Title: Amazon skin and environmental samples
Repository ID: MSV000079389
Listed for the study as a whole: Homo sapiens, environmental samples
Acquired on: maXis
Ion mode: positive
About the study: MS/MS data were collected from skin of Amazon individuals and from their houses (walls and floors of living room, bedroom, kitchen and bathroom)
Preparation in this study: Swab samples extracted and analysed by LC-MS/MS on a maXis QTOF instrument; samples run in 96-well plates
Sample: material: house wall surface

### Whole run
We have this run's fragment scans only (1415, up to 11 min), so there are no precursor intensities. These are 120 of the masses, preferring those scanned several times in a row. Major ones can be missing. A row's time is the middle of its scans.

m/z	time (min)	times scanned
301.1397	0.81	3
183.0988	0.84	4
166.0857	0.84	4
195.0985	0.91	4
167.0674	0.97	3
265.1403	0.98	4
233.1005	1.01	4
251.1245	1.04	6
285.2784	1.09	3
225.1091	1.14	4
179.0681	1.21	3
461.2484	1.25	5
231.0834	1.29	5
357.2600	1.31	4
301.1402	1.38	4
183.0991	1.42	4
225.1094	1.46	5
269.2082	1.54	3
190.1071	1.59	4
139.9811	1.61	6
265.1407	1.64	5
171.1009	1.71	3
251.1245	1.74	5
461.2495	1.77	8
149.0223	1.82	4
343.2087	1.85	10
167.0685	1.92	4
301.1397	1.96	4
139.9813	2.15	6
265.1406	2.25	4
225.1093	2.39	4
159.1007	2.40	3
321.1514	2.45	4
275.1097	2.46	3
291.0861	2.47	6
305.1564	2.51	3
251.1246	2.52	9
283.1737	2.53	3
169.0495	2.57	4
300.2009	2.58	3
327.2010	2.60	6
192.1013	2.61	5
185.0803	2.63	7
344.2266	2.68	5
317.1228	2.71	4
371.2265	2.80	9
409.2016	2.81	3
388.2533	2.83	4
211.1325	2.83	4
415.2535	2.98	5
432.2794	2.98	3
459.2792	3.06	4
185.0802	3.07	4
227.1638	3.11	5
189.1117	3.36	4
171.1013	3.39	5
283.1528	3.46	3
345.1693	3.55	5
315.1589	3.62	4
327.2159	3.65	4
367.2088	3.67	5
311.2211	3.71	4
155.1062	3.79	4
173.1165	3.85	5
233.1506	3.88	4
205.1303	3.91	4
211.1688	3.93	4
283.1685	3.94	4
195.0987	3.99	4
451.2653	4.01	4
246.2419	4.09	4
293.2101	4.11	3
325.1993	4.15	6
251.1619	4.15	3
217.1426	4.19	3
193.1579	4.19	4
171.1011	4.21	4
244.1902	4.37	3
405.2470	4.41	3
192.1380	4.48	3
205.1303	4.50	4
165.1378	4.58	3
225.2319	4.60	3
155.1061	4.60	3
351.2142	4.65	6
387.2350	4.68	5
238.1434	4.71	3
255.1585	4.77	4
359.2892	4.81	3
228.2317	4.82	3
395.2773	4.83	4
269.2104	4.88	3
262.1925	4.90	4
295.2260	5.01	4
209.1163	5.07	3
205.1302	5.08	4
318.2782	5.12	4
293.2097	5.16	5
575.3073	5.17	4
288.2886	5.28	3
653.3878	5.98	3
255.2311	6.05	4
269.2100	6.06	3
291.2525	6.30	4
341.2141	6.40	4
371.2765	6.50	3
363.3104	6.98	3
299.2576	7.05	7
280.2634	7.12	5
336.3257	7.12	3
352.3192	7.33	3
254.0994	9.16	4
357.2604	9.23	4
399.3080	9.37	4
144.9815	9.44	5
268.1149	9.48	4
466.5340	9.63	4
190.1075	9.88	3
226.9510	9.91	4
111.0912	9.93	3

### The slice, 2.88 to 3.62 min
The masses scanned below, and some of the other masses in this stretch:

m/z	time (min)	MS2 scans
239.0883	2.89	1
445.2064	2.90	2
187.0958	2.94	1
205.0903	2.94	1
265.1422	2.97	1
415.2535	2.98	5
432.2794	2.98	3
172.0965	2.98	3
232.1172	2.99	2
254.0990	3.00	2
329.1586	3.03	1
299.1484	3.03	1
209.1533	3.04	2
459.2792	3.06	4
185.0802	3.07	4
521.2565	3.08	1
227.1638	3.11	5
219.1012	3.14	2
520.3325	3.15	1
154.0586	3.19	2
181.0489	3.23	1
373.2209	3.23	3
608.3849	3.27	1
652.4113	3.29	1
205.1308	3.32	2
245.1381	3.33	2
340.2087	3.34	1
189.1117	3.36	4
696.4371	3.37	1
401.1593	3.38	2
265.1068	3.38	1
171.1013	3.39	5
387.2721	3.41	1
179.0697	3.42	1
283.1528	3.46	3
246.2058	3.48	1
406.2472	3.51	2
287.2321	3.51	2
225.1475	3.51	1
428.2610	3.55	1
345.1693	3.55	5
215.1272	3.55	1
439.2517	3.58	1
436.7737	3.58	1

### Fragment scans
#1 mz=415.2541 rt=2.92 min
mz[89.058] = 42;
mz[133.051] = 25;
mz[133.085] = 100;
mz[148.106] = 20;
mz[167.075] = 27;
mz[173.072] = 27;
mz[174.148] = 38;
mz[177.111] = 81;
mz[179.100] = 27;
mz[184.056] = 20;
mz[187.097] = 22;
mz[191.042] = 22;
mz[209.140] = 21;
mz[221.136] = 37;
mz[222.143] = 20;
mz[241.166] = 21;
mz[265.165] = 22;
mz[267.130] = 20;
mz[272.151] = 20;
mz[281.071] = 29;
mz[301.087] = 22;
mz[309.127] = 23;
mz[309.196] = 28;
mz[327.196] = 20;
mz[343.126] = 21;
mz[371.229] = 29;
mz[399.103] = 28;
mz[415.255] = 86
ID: [M+H]+ of C18H38O10, probably Nonaethylene glycol, OCCOCCOCCOCCOCCOCCOCCOCCOCCO.

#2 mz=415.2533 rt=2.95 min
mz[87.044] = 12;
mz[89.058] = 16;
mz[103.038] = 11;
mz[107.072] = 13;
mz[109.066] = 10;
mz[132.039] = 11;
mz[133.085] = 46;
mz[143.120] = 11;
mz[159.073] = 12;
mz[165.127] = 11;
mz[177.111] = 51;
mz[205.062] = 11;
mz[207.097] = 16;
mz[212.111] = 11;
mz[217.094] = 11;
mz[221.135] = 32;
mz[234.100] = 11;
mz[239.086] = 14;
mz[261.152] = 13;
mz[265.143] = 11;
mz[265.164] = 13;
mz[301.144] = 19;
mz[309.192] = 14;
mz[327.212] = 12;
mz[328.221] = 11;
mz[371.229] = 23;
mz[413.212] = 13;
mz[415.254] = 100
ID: [M+H]+ of C18H38O10, probably Nonaethylene glycol, OCCOCCOCCOCCOCCOCCOCCOCCOCCO.

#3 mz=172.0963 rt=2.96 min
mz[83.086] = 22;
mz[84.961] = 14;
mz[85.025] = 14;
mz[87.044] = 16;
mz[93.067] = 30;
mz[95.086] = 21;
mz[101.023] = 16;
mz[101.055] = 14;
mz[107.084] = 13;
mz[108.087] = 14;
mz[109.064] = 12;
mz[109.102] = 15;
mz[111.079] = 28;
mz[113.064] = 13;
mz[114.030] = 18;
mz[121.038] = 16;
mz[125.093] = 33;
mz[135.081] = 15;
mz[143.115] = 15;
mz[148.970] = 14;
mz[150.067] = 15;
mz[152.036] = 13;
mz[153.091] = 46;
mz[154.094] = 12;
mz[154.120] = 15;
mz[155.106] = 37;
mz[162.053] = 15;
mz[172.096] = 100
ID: Tentative composition C8H14NO3+. Some main peaks are unassigned, so the spectrum may be mixed.

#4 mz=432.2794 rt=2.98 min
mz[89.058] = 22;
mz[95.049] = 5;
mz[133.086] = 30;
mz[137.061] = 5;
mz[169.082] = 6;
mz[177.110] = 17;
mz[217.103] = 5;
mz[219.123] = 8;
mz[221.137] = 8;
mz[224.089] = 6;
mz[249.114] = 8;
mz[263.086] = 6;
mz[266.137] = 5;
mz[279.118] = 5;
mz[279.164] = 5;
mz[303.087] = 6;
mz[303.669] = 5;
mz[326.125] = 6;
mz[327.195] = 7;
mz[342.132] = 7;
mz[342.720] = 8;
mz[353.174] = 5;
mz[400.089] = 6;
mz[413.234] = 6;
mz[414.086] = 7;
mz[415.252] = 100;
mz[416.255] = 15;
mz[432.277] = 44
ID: Appears at about the same time as scan 1, and together they fit one molecule, C18H38O10, as [M+H]+ there and [M+NH4]+ here. [M+NH4]+ of C18H38O10; a weak lead is Nonaethylene glycol, OCCOCCOCCOCCOCCOCCOCCOCCOCCO or something close to it. This spectrum alone may not be enough to confirm it.
Fragment ions: 432.277: C18H42NO10+ precursor; 415.252: C18H39O10+; 219.123: C10H19O5+; 133.086: C6H13O3+; 95.049: C6H7O+
Structure candidates for C18H38O10 [M+NH4]+, most likely first: Nonaethylene glycol, OCCOCCOCCOCCOCCOCCOCCOCCOCCO 48%; not listed 52%

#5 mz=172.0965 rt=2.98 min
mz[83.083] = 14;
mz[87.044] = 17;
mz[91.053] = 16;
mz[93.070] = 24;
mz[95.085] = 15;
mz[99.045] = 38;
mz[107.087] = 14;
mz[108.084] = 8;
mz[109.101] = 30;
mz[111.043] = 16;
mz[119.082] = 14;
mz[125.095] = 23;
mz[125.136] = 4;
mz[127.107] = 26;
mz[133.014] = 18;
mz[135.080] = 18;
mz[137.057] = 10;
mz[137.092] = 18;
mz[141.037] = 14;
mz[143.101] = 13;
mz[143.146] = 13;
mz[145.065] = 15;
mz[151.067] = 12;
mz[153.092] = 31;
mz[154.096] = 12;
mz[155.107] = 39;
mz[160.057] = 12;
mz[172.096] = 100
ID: Tentative composition C8H14NO3+.

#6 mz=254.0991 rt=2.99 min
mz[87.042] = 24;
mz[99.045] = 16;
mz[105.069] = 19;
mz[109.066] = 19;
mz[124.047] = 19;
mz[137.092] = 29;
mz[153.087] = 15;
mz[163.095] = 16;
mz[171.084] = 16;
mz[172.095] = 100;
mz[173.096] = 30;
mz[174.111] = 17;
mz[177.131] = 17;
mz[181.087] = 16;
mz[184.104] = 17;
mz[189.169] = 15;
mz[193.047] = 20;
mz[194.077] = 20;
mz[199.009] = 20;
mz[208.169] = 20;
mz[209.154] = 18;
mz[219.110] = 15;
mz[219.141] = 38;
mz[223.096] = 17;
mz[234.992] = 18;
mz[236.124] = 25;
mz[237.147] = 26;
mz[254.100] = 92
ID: Tentative composition C10H17NNaO5+. This ion alone may not settle the call.

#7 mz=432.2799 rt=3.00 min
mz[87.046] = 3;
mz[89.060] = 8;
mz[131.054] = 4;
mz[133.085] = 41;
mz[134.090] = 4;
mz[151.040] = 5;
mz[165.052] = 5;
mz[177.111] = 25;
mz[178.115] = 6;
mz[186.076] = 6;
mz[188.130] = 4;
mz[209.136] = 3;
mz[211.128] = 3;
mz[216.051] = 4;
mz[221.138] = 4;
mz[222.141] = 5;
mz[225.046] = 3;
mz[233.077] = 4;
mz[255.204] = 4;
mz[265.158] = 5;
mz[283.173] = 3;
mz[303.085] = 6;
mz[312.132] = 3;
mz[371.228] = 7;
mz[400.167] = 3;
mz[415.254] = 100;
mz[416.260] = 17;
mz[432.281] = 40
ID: Comes out with scan 1, and together they fit one molecule, C18H38O10, as [M+H]+ there and [M+NH4]+ here. [M+NH4]+ of C18H38O10, probably Nonaethylene glycol, OCCOCCOCCOCCOCCOCCOCCOCCOCCO. Class: Organooxygen compounds.
Fragment ions: 432.281: C18H42NO10+ precursor; 415.254: C18H39O10+; 371.228: C16H35O9+ (piece *OCCOCCOCCOCCOCCOCCOCCOCCO); 221.138: C10H21O5+ (piece *CCOCCOCCOCCOCCO); 186.076: C8H12NO4+; 177.111: C8H17O4+ (piece *CCOCCOCCOCCO); 133.085: C6H13O3+ (piece *CCOCCOCCO); 89.060: C4H9O2+ (piece *CCOCCO)
Structure candidates for C18H38O10 [M+NH4]+, most likely first: Nonaethylene glycol, OCCOCCOCCOCCOCCOCCOCCOCCOCCO 82%; not listed 18%

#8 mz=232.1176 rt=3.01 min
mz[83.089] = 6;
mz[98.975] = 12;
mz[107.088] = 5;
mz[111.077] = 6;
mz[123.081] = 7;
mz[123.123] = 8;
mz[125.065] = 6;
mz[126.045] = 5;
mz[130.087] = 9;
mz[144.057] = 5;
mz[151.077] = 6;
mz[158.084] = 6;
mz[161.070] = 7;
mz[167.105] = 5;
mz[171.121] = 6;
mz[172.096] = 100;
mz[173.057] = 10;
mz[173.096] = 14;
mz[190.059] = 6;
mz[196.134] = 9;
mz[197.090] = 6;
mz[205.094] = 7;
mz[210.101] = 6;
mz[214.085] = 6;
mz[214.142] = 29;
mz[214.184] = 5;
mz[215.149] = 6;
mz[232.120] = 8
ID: Likely formula C10H17NO5 ([M+H]+, ion C10H18NO5+).
Fragment ions: 232.120: C10H18NO5+ precursor; 172.096: C8H14NO3+; 130.087: C6H12NO2+; 123.081: C8H11O+

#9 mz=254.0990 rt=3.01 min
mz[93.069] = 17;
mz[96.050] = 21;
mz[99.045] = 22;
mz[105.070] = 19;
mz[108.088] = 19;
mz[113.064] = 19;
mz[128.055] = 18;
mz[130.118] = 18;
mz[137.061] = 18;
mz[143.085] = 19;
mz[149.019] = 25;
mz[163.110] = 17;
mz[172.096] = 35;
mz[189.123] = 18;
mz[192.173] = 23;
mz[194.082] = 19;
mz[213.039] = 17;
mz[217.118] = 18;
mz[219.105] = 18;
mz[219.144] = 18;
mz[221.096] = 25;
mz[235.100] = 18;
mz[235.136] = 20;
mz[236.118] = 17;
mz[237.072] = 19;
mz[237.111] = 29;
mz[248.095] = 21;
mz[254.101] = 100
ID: Appears at about the same time as scan 8, and together they fit one molecule, C10H17NO5, as [M+H]+ there and [M+Na]+ here. So this ion is probably C10H17NNaO5+.

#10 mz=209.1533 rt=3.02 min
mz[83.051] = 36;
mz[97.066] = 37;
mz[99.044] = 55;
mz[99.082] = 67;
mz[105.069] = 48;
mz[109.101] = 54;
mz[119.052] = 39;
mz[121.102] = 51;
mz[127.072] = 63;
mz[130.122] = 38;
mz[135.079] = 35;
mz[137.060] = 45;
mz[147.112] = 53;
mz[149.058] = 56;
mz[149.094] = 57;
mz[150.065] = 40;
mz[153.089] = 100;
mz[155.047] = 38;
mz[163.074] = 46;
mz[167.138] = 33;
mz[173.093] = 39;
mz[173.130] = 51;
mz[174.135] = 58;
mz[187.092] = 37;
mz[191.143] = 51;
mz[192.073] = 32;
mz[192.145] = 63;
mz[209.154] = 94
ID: The ion is C13H21O2+. Some main peaks are unassigned, so the spectrum may be mixed.

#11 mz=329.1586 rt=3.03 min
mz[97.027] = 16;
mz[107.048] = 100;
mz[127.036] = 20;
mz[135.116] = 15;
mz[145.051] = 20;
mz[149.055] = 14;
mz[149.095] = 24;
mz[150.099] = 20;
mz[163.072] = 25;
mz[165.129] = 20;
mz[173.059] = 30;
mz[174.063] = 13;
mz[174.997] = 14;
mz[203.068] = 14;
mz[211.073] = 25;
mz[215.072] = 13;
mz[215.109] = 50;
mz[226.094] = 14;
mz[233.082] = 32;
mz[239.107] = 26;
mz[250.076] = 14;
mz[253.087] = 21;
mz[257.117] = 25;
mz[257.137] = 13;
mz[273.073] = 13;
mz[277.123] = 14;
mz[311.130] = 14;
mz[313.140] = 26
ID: Tentative composition C16H25O7+. This scan alone may not settle the call.

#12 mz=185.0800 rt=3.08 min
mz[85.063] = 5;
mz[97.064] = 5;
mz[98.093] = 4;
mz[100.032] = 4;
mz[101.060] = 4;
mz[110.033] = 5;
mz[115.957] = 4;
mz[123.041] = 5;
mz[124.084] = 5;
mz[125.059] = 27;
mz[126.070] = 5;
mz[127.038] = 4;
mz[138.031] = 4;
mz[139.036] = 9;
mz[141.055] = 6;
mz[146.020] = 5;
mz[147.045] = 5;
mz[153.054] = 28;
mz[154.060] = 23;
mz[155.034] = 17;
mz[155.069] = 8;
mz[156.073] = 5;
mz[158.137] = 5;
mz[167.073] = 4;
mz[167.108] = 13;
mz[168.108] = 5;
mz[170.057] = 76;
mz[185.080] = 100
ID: Tentative composition C9H13O4+. Class: Phenols.
Fragment ions: 185.080: C9H13O4+ precursor; 170.057: C8H10O4+•; 155.069: C8H11O3+; 155.034: C7H7O4+; 153.054: C8H9O3+; 141.055: C7H9O3+; 125.059: C7H9O2+; 101.060: C5H9O2+; 97.064: C6H9O+
Structure candidates for C9H12O4 [M+H]+, most likely first: 3,4,5-Trimethoxyphenol, COc1cc(O)cc(OC)c1OC 9%; ubiquinol-0, COc1c(O)cc(C)c(O)c1OC 4%; not listed 87%

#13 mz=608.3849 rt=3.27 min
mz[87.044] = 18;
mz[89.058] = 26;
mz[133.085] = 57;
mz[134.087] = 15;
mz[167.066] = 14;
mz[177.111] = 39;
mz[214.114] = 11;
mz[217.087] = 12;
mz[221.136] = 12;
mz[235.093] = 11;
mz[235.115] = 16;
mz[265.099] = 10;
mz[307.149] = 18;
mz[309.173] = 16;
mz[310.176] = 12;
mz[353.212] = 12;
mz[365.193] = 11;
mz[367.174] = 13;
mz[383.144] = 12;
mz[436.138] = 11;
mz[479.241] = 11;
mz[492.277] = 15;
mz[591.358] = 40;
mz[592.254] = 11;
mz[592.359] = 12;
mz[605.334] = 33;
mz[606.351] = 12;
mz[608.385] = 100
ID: The ion is C26H58NO14+. This scan alone may not settle the call.

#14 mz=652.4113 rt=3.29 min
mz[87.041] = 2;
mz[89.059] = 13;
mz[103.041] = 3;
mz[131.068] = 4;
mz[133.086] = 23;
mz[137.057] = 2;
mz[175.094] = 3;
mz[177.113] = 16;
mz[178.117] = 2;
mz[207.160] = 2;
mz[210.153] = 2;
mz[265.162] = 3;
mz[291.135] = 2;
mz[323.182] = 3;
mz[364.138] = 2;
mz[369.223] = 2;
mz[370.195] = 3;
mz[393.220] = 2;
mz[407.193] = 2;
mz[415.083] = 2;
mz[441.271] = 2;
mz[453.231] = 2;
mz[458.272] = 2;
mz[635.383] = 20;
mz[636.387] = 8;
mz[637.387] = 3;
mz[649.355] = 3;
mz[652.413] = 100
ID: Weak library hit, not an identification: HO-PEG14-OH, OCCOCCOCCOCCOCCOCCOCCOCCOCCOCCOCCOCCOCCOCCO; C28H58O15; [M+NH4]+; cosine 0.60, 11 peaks. Precursor loses NH3 to 635.383. Low-mass fragments fit 89.059 C4H9O2+. Often a marker: 89.059 (polyethylene glycol unit); isomers are possible.

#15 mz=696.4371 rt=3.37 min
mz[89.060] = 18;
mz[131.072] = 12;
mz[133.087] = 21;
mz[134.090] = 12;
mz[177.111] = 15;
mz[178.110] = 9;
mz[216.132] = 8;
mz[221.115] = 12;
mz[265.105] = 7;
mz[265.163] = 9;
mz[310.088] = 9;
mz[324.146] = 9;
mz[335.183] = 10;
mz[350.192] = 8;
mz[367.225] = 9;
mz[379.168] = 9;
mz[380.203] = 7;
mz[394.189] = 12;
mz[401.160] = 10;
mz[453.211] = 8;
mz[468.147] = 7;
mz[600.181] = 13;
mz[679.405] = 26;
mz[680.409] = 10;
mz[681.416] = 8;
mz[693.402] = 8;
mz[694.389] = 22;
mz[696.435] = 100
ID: The ion is C30H66NO16+. This scan alone may not settle the call.

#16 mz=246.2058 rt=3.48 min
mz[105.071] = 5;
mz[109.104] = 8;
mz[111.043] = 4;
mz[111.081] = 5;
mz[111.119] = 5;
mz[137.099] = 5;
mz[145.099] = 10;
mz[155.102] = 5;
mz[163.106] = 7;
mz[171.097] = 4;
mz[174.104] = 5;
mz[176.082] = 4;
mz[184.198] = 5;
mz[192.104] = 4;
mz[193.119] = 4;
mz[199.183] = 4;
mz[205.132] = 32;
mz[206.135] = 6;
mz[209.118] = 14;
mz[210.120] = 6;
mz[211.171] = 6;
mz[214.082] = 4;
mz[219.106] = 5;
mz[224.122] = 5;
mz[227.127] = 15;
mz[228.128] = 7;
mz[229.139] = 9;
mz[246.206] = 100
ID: No confident match or formula.

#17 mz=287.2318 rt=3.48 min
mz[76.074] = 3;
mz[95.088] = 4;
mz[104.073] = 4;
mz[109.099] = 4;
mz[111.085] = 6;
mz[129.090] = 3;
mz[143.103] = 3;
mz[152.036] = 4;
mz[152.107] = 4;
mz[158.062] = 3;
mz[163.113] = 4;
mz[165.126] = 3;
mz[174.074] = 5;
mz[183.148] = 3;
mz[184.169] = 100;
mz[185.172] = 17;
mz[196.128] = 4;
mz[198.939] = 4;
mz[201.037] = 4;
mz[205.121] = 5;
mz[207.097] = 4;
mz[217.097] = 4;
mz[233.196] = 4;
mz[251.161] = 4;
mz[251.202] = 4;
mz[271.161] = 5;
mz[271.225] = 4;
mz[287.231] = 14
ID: Tentative composition C15H31N2O3+.
Fragment ions: 287.231: C15H31N2O3+ precursor; 184.169: C11H22NO+
Structure candidates for C15H30N2O3 [M+H]+, most likely first: carboxymethyl-dimethyl-[3-(octanoylamino)propyl]azanium, CCCCCCCC(=O)NCCC[N+](C)(C)CC(=O)[O-] 38%; not listed 62%

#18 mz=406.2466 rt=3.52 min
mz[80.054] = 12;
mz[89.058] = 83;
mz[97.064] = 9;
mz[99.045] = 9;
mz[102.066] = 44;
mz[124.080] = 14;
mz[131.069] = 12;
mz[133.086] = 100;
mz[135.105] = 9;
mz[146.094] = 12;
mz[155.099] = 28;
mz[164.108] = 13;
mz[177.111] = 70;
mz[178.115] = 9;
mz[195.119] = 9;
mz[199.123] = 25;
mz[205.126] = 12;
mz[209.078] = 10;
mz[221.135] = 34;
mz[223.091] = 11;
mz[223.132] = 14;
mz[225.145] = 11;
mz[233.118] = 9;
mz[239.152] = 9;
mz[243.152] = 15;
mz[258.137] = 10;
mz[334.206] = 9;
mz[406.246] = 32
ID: Low-mass fragments fit 164.108 C10H14NO+, 99.045 C5H7O2+.

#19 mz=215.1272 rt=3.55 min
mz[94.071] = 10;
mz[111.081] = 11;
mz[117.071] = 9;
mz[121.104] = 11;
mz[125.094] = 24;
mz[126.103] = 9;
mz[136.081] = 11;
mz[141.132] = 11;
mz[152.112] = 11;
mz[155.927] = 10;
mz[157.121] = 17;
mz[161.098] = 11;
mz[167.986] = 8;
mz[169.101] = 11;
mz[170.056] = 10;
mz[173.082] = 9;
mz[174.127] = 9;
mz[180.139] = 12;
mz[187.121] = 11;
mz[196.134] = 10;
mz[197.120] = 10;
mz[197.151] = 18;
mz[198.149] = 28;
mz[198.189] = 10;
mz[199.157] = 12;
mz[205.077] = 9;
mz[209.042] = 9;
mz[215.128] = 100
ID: Tentative composition C11H19O4+. This scan alone may not settle the call.

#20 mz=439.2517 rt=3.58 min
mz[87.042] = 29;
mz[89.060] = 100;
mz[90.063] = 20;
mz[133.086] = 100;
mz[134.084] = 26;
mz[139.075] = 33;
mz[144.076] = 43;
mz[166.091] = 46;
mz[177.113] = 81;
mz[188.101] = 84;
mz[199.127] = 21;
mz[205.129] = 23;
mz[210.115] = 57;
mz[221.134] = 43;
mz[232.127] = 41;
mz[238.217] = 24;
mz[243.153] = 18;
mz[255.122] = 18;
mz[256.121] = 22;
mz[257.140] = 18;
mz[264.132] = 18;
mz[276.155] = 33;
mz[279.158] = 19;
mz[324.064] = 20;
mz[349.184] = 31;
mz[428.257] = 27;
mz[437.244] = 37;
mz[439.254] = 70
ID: Low-mass fragments fit 133.086 C6H13O3+, 89.060 C4H9O2+. Often a marker: 133.086 (polyethylene glycol unit), 89.060 (polyethylene glycol unit); isomers are possible.

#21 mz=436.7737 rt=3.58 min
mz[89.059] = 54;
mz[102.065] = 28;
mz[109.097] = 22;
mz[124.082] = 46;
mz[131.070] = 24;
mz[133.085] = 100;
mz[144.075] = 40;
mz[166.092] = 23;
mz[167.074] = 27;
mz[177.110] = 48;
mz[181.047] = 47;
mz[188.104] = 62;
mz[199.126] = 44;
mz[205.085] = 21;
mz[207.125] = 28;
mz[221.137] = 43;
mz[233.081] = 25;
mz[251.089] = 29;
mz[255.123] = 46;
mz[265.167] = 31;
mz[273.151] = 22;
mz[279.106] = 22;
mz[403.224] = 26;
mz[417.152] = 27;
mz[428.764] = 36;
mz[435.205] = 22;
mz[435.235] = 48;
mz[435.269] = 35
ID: Low-mass fragments fit 102.065 C3H8N3O+, 89.059 C4H9O2+. Often a marker: 89.059 (polyethylene glycol unit); isomers are possible.

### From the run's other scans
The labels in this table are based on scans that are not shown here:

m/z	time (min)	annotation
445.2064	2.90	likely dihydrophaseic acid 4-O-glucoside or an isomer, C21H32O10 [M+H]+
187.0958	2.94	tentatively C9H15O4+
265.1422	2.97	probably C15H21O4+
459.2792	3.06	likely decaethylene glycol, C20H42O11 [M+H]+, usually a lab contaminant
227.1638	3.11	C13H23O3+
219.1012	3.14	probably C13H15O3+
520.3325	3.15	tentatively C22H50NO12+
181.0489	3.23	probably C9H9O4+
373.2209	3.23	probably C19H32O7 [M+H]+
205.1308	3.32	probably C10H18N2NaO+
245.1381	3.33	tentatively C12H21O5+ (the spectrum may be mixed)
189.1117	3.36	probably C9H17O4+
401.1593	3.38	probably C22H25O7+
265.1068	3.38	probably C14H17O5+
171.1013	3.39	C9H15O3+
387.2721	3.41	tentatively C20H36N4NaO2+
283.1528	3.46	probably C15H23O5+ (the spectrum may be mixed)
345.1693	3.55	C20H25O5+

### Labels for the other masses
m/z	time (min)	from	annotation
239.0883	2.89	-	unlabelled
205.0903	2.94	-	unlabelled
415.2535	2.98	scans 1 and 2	likely Nonaethylene glycol, C18H38O10 [M+H]+, usually a lab contaminant
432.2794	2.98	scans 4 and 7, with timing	probably [M+NH4]+ of the molecule that gives 415.2535 (likely Nonaethylene glycol), usually a lab contaminant
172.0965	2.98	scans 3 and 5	tentatively C8H14NO3+ (the spectrum may be mixed)
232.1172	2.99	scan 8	probably C10H17NO5 [M+H]+
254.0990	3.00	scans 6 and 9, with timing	probably [M+Na]+ of the molecule that gives 232.1172 (C10H17NO5)
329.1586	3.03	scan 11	tentatively C16H25O7+
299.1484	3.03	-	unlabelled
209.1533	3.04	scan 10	probably C13H21O2+ (the spectrum may be mixed)
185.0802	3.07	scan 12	tentatively C9H13O4+
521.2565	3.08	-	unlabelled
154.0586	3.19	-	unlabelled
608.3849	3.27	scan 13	probably C26H58NO14+
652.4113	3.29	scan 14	unlabelled
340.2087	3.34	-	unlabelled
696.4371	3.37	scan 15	probably C30H66NO16+
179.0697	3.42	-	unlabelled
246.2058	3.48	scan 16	unlabelled
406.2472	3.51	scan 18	unlabelled
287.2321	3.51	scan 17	tentatively C15H31N2O3+
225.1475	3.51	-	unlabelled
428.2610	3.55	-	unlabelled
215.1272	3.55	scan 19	tentatively C11H19O4+
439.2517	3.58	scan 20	unlabelled
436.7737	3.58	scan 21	unlabelled

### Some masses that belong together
- At 2.98 min, 2 masses probably come from one molecule, likely Nonaethylene glycol (C18H38O10), usually a lab contaminant: 415.2535 [M+H]+ and 432.2794 [M+NH4]+.
- At 2.99 min, 2 masses probably come from one molecule, C10H17NO5: 232.1172 [M+H]+ and 254.0990 [M+Na]+.